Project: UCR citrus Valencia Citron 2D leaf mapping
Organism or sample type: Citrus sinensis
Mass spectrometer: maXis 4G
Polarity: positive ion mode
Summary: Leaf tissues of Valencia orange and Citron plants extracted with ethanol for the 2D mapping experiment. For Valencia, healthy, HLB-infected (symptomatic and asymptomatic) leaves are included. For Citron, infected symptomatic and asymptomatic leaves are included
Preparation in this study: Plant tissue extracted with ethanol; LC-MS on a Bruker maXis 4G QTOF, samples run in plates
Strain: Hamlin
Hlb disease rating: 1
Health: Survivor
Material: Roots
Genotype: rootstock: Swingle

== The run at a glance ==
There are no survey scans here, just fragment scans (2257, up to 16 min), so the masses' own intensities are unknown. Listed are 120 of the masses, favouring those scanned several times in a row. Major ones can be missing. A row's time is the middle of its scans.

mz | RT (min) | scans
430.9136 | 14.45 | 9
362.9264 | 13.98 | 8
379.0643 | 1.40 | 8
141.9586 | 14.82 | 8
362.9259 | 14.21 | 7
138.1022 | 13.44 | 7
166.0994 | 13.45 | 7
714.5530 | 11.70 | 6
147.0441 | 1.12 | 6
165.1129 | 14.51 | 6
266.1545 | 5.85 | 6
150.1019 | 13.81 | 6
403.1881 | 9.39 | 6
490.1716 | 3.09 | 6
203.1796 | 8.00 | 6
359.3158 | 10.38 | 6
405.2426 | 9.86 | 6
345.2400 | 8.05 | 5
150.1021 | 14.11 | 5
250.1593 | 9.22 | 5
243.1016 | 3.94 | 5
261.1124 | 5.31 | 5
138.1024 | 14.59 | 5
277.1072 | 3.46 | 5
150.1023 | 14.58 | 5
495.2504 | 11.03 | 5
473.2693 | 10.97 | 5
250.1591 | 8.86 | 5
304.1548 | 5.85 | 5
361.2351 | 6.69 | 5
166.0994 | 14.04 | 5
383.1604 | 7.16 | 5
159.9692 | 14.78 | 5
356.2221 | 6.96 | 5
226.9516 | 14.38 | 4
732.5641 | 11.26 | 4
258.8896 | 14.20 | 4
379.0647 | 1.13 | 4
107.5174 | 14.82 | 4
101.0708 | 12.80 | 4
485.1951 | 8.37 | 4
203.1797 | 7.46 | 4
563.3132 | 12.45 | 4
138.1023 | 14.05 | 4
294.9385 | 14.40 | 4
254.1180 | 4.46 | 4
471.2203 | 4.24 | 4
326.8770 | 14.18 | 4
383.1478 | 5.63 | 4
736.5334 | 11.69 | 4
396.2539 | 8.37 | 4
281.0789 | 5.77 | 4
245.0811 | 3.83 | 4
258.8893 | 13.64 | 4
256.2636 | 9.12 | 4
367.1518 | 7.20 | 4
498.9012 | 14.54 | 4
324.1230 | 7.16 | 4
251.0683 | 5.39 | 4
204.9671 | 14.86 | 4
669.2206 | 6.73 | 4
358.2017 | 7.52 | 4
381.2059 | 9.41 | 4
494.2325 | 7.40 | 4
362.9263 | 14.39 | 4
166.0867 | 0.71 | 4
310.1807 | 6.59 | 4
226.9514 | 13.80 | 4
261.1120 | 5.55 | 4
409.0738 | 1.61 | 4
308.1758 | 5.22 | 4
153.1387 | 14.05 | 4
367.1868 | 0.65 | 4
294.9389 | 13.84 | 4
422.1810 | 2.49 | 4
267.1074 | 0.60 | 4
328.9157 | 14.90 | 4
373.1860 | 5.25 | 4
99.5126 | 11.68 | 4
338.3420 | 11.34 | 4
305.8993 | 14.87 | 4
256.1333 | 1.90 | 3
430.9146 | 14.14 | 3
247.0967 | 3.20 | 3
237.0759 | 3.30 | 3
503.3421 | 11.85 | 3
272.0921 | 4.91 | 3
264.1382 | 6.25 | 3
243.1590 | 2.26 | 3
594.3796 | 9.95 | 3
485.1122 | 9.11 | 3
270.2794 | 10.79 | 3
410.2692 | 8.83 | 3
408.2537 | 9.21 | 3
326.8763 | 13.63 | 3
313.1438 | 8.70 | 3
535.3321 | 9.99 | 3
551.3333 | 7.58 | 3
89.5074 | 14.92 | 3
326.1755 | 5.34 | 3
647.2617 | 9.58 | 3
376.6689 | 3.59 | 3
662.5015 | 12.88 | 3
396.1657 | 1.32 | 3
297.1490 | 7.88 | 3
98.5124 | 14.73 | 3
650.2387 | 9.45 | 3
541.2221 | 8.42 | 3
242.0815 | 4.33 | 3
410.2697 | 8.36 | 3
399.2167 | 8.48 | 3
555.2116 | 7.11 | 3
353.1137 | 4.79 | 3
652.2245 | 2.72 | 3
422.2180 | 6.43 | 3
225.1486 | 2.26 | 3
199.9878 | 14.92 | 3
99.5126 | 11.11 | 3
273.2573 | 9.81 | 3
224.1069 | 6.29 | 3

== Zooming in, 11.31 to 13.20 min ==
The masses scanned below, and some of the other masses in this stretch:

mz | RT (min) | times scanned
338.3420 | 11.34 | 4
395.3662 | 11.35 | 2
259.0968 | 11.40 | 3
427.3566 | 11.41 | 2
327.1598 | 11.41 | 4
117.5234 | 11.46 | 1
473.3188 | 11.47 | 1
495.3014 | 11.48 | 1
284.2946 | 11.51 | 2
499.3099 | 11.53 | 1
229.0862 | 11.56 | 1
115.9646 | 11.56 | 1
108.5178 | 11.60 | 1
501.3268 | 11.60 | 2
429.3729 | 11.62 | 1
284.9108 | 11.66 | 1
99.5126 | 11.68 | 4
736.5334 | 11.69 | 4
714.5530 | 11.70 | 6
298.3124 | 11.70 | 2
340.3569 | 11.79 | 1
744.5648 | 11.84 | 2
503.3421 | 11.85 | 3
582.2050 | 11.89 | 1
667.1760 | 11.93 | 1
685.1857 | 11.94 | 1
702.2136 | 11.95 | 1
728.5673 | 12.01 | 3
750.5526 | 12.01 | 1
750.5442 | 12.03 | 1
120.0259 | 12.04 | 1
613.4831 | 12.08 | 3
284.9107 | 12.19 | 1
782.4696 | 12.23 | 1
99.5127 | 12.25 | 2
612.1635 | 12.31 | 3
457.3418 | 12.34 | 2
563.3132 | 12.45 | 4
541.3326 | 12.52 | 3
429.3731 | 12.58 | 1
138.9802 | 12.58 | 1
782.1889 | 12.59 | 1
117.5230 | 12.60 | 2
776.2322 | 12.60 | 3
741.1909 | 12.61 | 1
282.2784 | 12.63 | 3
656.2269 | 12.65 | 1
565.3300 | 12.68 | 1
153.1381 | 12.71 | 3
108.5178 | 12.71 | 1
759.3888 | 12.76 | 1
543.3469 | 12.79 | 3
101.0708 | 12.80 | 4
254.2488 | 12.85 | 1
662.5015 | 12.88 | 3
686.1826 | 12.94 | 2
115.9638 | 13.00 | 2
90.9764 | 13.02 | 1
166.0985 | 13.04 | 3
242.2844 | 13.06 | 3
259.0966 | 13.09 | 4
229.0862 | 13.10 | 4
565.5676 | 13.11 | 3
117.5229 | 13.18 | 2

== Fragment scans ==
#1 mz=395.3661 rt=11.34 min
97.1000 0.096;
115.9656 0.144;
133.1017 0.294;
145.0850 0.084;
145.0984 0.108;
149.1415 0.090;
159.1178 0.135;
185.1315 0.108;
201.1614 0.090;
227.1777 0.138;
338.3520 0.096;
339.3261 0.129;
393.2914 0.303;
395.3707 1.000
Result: Best ion formula, uncertain: C29H47+. A better scan would help confirm this.

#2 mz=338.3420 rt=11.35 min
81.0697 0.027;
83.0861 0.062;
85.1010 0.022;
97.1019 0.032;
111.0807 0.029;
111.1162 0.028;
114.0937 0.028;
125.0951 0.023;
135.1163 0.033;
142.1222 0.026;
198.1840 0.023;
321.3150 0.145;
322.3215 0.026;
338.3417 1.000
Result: C22H44NO+; most likely C22H43NO as [M+H]+. No structure assigned. Confidence 0.95. Likely class: Fatty Acyls.
Peaks:
  338.3417 = C22H44NO+ (precursor)
  321.3150 = C22H41O+
  198.1840 = C12H24NO+
  142.1222 = C8H16NO+
  135.1163 = C10H15+
  125.0951 = C8H13O+
  111.1162 = C8H15+
  111.0807 = C7H11O+
  97.1019 = C7H13+
  85.1010 = C6H13+
  83.0861 = C6H11+
  81.0697 = C6H9+

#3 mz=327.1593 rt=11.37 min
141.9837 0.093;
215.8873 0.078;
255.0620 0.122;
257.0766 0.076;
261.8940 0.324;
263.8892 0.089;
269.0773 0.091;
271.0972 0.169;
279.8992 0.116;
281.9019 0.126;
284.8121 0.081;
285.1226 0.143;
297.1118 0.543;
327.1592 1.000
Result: Best ion formula, uncertain: C20H23O4+.

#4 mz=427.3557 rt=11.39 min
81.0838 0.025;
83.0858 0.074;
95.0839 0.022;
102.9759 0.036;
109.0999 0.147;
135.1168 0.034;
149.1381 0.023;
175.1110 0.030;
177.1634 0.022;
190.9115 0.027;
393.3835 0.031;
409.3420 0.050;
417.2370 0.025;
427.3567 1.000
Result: Best ion formula, uncertain: C29H47O2+.

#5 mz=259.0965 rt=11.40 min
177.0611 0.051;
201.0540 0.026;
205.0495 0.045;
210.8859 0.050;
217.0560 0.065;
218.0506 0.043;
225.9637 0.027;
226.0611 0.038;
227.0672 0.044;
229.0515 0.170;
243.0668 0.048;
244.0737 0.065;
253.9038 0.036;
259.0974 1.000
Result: The ion is C15H15O4+.

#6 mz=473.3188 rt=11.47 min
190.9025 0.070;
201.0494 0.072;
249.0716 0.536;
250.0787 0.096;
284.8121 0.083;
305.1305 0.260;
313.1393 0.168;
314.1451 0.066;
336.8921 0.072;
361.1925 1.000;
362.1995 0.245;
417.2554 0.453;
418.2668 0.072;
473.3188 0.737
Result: C29H46O3P+; most likely C29H45O3P as [M+H]+. No structure assigned. Confidence 0.87. Likely class: Benzene and substituted derivatives.
Peaks:
  473.3188 = C29H46O3P+ (precursor)
  417.2554 = C25H38O3P+
  361.1925 = C21H30O3P+
  305.1305 = C17H22O3P+
Possible structures for C29H45O3P [M+H]+ (probability):
  0.25 CC(C)(C)c1ccc(OP(C)(=O)Oc2ccc(C(C)(C)C)cc2C(C)(C)C)c(C(C)(C)C)c1
  0.14 bis(2,4-ditert-butylphenyl) methyl phosphite, COP(Oc1ccc(C(C)(C)C)cc1C(C)(C)C)Oc1ccc(C(C)(C)C)cc1C(C)(C)C
  0.11 Cc1cc(C(C)(C)C)c(OP(O)Oc2ccc(C(C)(C)C)cc2C(C)(C)C)c(C(C)(C)C)c1
  0.50 other

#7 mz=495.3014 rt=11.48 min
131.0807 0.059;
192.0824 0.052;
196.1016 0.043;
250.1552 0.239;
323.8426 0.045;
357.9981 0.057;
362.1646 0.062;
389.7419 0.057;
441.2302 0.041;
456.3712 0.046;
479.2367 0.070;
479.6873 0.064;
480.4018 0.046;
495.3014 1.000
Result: Elutes with scan 6, and together they fit one molecule, C29H45O3P, as [M+H]+ there and [M+Na]+ here. The ion is then C29H45NaO3P+.

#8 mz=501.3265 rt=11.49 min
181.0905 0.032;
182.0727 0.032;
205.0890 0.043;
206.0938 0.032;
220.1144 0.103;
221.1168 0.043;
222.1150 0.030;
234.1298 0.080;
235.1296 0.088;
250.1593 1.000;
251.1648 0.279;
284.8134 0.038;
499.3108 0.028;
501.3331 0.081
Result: Best ion formula, uncertain: C36H41N2+. A better scan would help confirm this. Confidence 0.73.
Peaks:
  250.1593 = C18H20N+
  234.1298 = C17H16N+

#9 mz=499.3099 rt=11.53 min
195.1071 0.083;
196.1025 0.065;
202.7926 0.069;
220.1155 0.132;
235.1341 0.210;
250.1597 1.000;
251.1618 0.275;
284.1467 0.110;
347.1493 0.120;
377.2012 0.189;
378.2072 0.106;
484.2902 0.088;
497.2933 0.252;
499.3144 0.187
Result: Best ion formula, uncertain: C36H39N2+. Confidence 0.59.
Peaks:
  499.3144 = C36H39N2+ (precursor)
  377.2012 = C27H25N2+
  250.1597 = C18H20N+

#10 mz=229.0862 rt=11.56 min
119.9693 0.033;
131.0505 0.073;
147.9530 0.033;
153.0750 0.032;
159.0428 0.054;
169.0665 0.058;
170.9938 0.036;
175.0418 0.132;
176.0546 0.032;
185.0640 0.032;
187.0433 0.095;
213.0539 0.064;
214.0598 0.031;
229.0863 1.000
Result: The ion is C14H13O3+.

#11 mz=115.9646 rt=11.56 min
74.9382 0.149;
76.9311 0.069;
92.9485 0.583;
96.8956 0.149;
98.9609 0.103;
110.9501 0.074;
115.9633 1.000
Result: Likely inorganic or metal-containing ion. A better scan would help confirm this. Confidence 0.76.

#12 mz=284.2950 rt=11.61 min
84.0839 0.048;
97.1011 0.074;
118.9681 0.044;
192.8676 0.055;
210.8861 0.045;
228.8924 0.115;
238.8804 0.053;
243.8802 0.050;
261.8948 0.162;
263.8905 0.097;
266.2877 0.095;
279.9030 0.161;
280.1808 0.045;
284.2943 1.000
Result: Best ion formula, uncertain: C18H38NO+.

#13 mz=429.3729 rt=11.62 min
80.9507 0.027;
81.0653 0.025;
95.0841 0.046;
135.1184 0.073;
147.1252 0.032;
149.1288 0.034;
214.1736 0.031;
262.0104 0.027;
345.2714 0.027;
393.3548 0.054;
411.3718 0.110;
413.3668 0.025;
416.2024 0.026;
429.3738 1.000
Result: Best ion formula, uncertain: C29H49O2+.

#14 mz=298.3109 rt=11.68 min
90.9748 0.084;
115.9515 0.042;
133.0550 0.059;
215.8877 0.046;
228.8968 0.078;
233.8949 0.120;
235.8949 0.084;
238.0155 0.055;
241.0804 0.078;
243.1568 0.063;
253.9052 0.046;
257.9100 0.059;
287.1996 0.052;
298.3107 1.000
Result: Best ion formula, uncertain: C19H40NO+.

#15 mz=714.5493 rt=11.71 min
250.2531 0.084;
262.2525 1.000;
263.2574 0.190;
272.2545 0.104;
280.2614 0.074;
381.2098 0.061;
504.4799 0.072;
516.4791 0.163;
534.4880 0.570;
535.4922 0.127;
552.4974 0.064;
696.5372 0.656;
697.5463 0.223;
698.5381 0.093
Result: Tentatively the lipid HexCer 34:2;O3 (C40H75NO9, [M+H]+). Confidence 0.51.
Peaks:
  696.5372 = C40H74NO8+
  552.4974 = C34H66NO4+
  534.4880 = C34H64NO3+
  516.4791 = C34H62NO2+
  504.4799 = C33H62NO2+
  280.2614 = C18H34NO+
  262.2525 = C18H32N+
  250.2531 = C17H32N+

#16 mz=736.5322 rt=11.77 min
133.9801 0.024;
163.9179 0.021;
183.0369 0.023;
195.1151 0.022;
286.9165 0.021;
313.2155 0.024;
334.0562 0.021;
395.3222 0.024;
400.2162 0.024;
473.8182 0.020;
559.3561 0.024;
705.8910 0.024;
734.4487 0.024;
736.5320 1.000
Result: Appears at about the same time as scan 15, and together they fit one molecule, C40H75NO9, as [M+H]+ there and [M+Na]+ here. So this ion is probably C40H75NNaO9+.

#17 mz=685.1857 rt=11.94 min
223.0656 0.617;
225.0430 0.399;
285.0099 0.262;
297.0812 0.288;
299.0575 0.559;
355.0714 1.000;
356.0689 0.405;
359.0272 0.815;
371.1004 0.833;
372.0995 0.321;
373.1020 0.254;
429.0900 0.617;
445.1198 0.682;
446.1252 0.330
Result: Likely siloxane background ion. Confidence 0.95.

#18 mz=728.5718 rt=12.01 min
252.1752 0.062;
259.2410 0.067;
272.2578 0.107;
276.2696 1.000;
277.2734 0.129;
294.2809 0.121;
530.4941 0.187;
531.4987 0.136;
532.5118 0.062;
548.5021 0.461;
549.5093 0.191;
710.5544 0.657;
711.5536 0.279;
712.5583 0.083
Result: [M+H]+ of HexCer 35:2;O3, C41H77NO9. Confidence 0.95.
Peaks:
  710.5544 = C41H76NO8+
  548.5021 = C35H66NO3+
  532.5118 = C35H66NO2+
  531.4987 = C32H67O5+
  530.4941 = C35H64NO2+
  294.2809 = C19H36NO+
  276.2696 = C19H34N+
  272.2578 = C16H34NO2+
  259.2410 = C19H31+
  252.1752 = C18H22N+

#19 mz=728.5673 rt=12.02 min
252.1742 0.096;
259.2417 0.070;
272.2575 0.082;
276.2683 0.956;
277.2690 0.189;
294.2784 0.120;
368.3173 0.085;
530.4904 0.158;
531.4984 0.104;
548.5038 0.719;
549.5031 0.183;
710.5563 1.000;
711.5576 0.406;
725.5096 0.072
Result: [M+H]+ of HexCer 35:2;O3, C41H77NO9. Confidence 0.95.
Peaks:
  710.5563 = C41H76NO8+
  549.5031 = C39H65O+
  548.5038 = C35H66NO3+
  531.4984 = C32H67O5+
  368.3173 = C22H42NO3+
  294.2784 = C19H36NO+
  276.2683 = C19H34N+
  272.2575 = C16H34NO2+
  259.2417 = C19H31+
  252.1742 = C18H22N+

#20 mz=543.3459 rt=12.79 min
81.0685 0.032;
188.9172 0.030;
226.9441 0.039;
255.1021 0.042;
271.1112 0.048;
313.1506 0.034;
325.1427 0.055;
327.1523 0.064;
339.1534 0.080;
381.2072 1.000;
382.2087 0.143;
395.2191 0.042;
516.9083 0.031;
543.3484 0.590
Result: Ranked ion formulas (unconfirmed): C28H51N2O6S+, score 0.32.

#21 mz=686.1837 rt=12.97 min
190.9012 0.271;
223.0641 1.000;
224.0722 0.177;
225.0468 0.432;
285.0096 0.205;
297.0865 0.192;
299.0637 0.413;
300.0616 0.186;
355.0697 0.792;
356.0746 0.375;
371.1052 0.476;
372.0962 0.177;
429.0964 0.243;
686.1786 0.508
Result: Likely siloxane background ion. A better scan would help confirm this. Confidence 0.93.

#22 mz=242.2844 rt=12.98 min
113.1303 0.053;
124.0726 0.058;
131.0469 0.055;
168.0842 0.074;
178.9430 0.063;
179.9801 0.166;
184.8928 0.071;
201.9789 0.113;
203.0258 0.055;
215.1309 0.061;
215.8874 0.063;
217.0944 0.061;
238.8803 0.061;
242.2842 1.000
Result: Best ion formula, uncertain: C16H36N+.

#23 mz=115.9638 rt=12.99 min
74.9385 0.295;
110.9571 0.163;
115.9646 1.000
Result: Likely inorganic or metal-containing ion. Confidence 0.80.

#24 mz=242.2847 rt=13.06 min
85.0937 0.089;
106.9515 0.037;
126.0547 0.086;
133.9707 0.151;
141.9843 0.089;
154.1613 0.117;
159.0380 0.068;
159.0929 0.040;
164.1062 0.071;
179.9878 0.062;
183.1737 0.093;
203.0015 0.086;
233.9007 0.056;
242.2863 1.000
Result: Best ion formula, uncertain: C16H36N+.

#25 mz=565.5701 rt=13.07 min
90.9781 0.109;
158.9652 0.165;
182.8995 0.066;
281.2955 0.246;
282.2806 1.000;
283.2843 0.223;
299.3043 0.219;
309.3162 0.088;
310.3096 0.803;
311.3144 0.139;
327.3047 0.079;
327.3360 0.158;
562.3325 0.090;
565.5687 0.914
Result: Likely N-[2-(hexadecanoylamino)ethyl]octadecanamide, CCCCCCCCCCCCCCCCCC(=O)NCCNC(=O)CCCCCCCCCCCCCCC or a close isomer (C36H72N2O2, [M+H]+). Confidence 0.74. Likely class: Fatty Acyls. A better scan would help confirm this.
Peaks:
  565.5687 = C36H73N2O2+ (precursor)
  327.3360 = C20H43N2O+
  310.3096 = C20H40NO+
  309.3162 = C21H41O+
  299.3043 = C18H39N2O+
  282.2806 = C18H36NO+
  281.2955 = C18H37N2+

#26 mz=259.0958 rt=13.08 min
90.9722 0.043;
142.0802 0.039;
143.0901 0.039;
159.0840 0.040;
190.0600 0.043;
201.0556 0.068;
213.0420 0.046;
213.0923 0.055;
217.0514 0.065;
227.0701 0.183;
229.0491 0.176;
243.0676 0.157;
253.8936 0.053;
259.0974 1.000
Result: C15H15O4+; most likely C15H14O4 as [M+H]+. No structure assigned. Confidence 0.80.
Peaks:
  259.0974 = C15H15O4+ (precursor)
  243.0676 = C14H11O4+
  229.0491 = C13H9O4+
  227.0701 = C14H11O3+
  217.0514 = C12H9O4+
  213.0923 = C14H13O2+
  201.0556 = C12H9O3+
Possible structures for C15H14O4 [M+H]+ (probability):
  0.08 4-methoxy-8,8-dimethylpyrano[2,3-f]chromen-2-one, COc1cc(=O)oc2c3c(ccc12)OC(C)(C)C=C3
  0.07 Xanthoxyletin, COc1c2c(cc3oc(=O)ccc13)OC(C)(C)C=C2
  0.04 5-Methoxyseselin, COc1cc2c(c3oc(=O)ccc13)C=CC(C)(C)O2
  0.04 Alloxanthoxyletin, COc1cc2oc(=O)ccc2c2c1C=CC(C)(C)O2
  0.77 other

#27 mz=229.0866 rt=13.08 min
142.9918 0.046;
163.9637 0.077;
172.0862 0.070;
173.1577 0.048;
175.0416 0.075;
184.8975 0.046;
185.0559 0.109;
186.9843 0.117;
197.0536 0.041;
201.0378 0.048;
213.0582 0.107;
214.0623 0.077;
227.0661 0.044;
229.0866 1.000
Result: The ion is C14H13O3+. A better scan would help confirm this.

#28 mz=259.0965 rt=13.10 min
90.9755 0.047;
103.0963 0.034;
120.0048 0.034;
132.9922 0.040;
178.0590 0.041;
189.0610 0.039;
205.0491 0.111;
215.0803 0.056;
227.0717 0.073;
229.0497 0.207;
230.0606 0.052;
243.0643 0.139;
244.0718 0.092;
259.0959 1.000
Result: The ion is C15H15O4+.

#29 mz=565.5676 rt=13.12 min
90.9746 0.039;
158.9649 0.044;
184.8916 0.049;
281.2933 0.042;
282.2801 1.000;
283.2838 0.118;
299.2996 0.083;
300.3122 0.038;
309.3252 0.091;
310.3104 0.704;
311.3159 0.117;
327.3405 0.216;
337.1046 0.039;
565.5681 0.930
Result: Likely N-[2-(hexadecanoylamino)ethyl]octadecanamide, CCCCCCCCCCCCCCCCCC(=O)NCCNC(=O)CCCCCCCCCCCCCCC or a close isomer (C36H72N2O2, [M+H]+). Confidence 0.71.
Peaks:
  565.5681 = C36H73N2O2+ (precursor)
  310.3104 = C20H40NO+
  309.3252 = C20H41N2+
  282.2801 = C18H36NO+
  281.2933 = C18H37N2+

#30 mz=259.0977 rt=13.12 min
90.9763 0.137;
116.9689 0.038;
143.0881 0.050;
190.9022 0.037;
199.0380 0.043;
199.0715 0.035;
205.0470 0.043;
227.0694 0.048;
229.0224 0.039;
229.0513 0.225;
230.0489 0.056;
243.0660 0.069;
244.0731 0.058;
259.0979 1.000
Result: Best ion formula, uncertain: C15H15O4+.

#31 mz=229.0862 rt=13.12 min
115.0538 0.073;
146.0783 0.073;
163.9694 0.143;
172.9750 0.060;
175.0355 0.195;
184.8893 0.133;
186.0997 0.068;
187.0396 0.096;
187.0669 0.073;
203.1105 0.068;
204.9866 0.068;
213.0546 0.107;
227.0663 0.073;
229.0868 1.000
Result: Best ion formula, uncertain: C14H13O3+.

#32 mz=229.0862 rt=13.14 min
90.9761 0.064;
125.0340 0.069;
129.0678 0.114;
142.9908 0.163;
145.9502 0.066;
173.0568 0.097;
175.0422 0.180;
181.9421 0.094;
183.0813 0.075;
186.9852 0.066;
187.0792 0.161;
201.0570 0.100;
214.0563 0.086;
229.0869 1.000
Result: The ion is C14H13O3+. A better scan would help confirm this.

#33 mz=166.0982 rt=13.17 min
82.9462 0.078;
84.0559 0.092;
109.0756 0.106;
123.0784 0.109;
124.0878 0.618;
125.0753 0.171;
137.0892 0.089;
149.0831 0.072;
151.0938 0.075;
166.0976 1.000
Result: C8H12N3O+; most likely C8H11N3O as [M+H]+. No structure assigned. A better scan would help confirm this. Confidence 0.74.
Peaks:
  166.0976 = C8H12N3O+ (precursor)
  124.0878 = C6H10N3+
  109.0756 = C6H9N2+
  84.0559 = C3H6N3+
Possible structures for C8H11N3O [M+H]+ (probability):
  0.07 N-(2,5-dimethylpyrimidin-4-yl)acetamide, CC(=O)Nc1nc(C)ncc1C (in silico)
  0.03 CC(=O)Nc1cnc(C)nc1C (in silico)
  0.03 CC(=O)Nc1nc(C)cnc1C (in silico)
  0.87 other

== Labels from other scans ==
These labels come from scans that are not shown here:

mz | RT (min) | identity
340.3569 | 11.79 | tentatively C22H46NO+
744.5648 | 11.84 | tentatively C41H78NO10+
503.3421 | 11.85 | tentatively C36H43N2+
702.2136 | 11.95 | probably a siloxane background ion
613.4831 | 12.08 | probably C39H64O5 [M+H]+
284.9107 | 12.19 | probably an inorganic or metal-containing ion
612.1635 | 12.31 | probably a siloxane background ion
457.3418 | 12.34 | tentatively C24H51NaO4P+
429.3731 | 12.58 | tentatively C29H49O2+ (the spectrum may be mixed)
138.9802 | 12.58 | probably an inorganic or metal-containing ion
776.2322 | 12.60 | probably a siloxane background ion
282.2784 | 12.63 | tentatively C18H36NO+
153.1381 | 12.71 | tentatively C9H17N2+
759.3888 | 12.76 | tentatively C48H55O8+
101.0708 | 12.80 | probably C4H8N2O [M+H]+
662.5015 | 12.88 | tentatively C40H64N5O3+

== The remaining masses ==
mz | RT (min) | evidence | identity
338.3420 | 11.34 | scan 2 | probably C22H43NO [M+H]+
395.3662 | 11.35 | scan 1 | tentatively C29H47+
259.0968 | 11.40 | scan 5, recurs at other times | probably C15H15O4+ (perhaps background, or a peak's tail)
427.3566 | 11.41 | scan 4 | tentatively C29H47O2+
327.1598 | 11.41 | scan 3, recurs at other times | tentatively C20H23O4+ (perhaps background, or a peak's tail)
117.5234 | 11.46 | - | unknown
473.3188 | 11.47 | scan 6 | probably C29H45O3P [M+H]+
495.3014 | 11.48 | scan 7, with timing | probably [M+Na]+ of the molecule that gives 473.3188 (C29H45O3P)
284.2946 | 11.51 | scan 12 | tentatively C18H38NO+
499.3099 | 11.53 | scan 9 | tentatively C36H39N2+
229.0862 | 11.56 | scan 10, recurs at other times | probably C14H13O3+ (perhaps background, or a peak's tail)
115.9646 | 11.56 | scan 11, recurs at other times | probably an inorganic or metal-containing ion (perhaps background, or a peak's tail)
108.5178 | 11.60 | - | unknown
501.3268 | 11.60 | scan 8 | tentatively C36H41N2+
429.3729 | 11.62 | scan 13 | tentatively C29H49O2+
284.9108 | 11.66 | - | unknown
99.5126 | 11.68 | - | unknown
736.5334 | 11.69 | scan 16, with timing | probably [M+Na]+ of the molecule that gives 714.5530 (tentatively HexCer 34:2;O3)
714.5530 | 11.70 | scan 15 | tentatively HexCer 34:2;O3, C40H75NO9 [M+H]+
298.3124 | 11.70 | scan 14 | tentatively C19H40NO+
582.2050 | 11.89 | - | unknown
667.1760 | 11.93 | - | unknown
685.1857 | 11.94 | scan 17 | probably a siloxane background ion
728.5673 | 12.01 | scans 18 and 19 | HexCer 35:2;O3, C41H77NO9 [M+H]+
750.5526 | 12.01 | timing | probably [M+Na]+ of the molecule that gives 728.5673 (HexCer 35:2;O3)
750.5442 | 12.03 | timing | probably [M+Na]+ of the molecule that gives 728.5673 (HexCer 35:2;O3)
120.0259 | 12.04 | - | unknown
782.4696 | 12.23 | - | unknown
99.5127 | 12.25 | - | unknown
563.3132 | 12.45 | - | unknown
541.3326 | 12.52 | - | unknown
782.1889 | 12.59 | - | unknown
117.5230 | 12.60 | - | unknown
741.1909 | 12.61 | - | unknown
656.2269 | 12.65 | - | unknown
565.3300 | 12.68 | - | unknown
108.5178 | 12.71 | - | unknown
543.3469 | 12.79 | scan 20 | unknown
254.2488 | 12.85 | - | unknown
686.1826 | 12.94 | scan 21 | probably a siloxane background ion
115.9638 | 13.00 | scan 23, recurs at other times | probably an inorganic or metal-containing ion (perhaps background, or a peak's tail)
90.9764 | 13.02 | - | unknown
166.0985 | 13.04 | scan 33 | probably C8H11N3O [M+H]+
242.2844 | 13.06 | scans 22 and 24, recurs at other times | tentatively C16H36N+ (perhaps background, or a peak's tail)
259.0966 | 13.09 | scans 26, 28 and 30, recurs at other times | probably C15H14O4 [M+H]+ (perhaps background, or a peak's tail)
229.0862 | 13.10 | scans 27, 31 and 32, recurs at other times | probably C14H13O3+ (perhaps background, or a peak's tail)
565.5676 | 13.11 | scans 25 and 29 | likely N-[2-(hexadecanoylamino)ethyl]octadecanamide or an isomer, C36H72N2O2 [M+H]+, usually a lab contaminant
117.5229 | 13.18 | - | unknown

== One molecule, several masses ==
- At 11.47 min, 2 masses probably come from one molecule, C29H45O3P: 473.3188 [M+H]+ and 495.3014 [M+Na]+.
- At 11.70 min, 2 masses probably come from one molecule, tentatively HexCer 34:2;O3 (C40H75NO9): 714.5530 [M+H]+ and 736.5334 [M+Na]+.
- At 12.01 min, 3 masses probably come from one molecule, HexCer 35:2;O3 (C41H77NO9): 728.5673 [M+H]+, 750.5442 [M+Na]+ and 750.5526 [M+Na]+.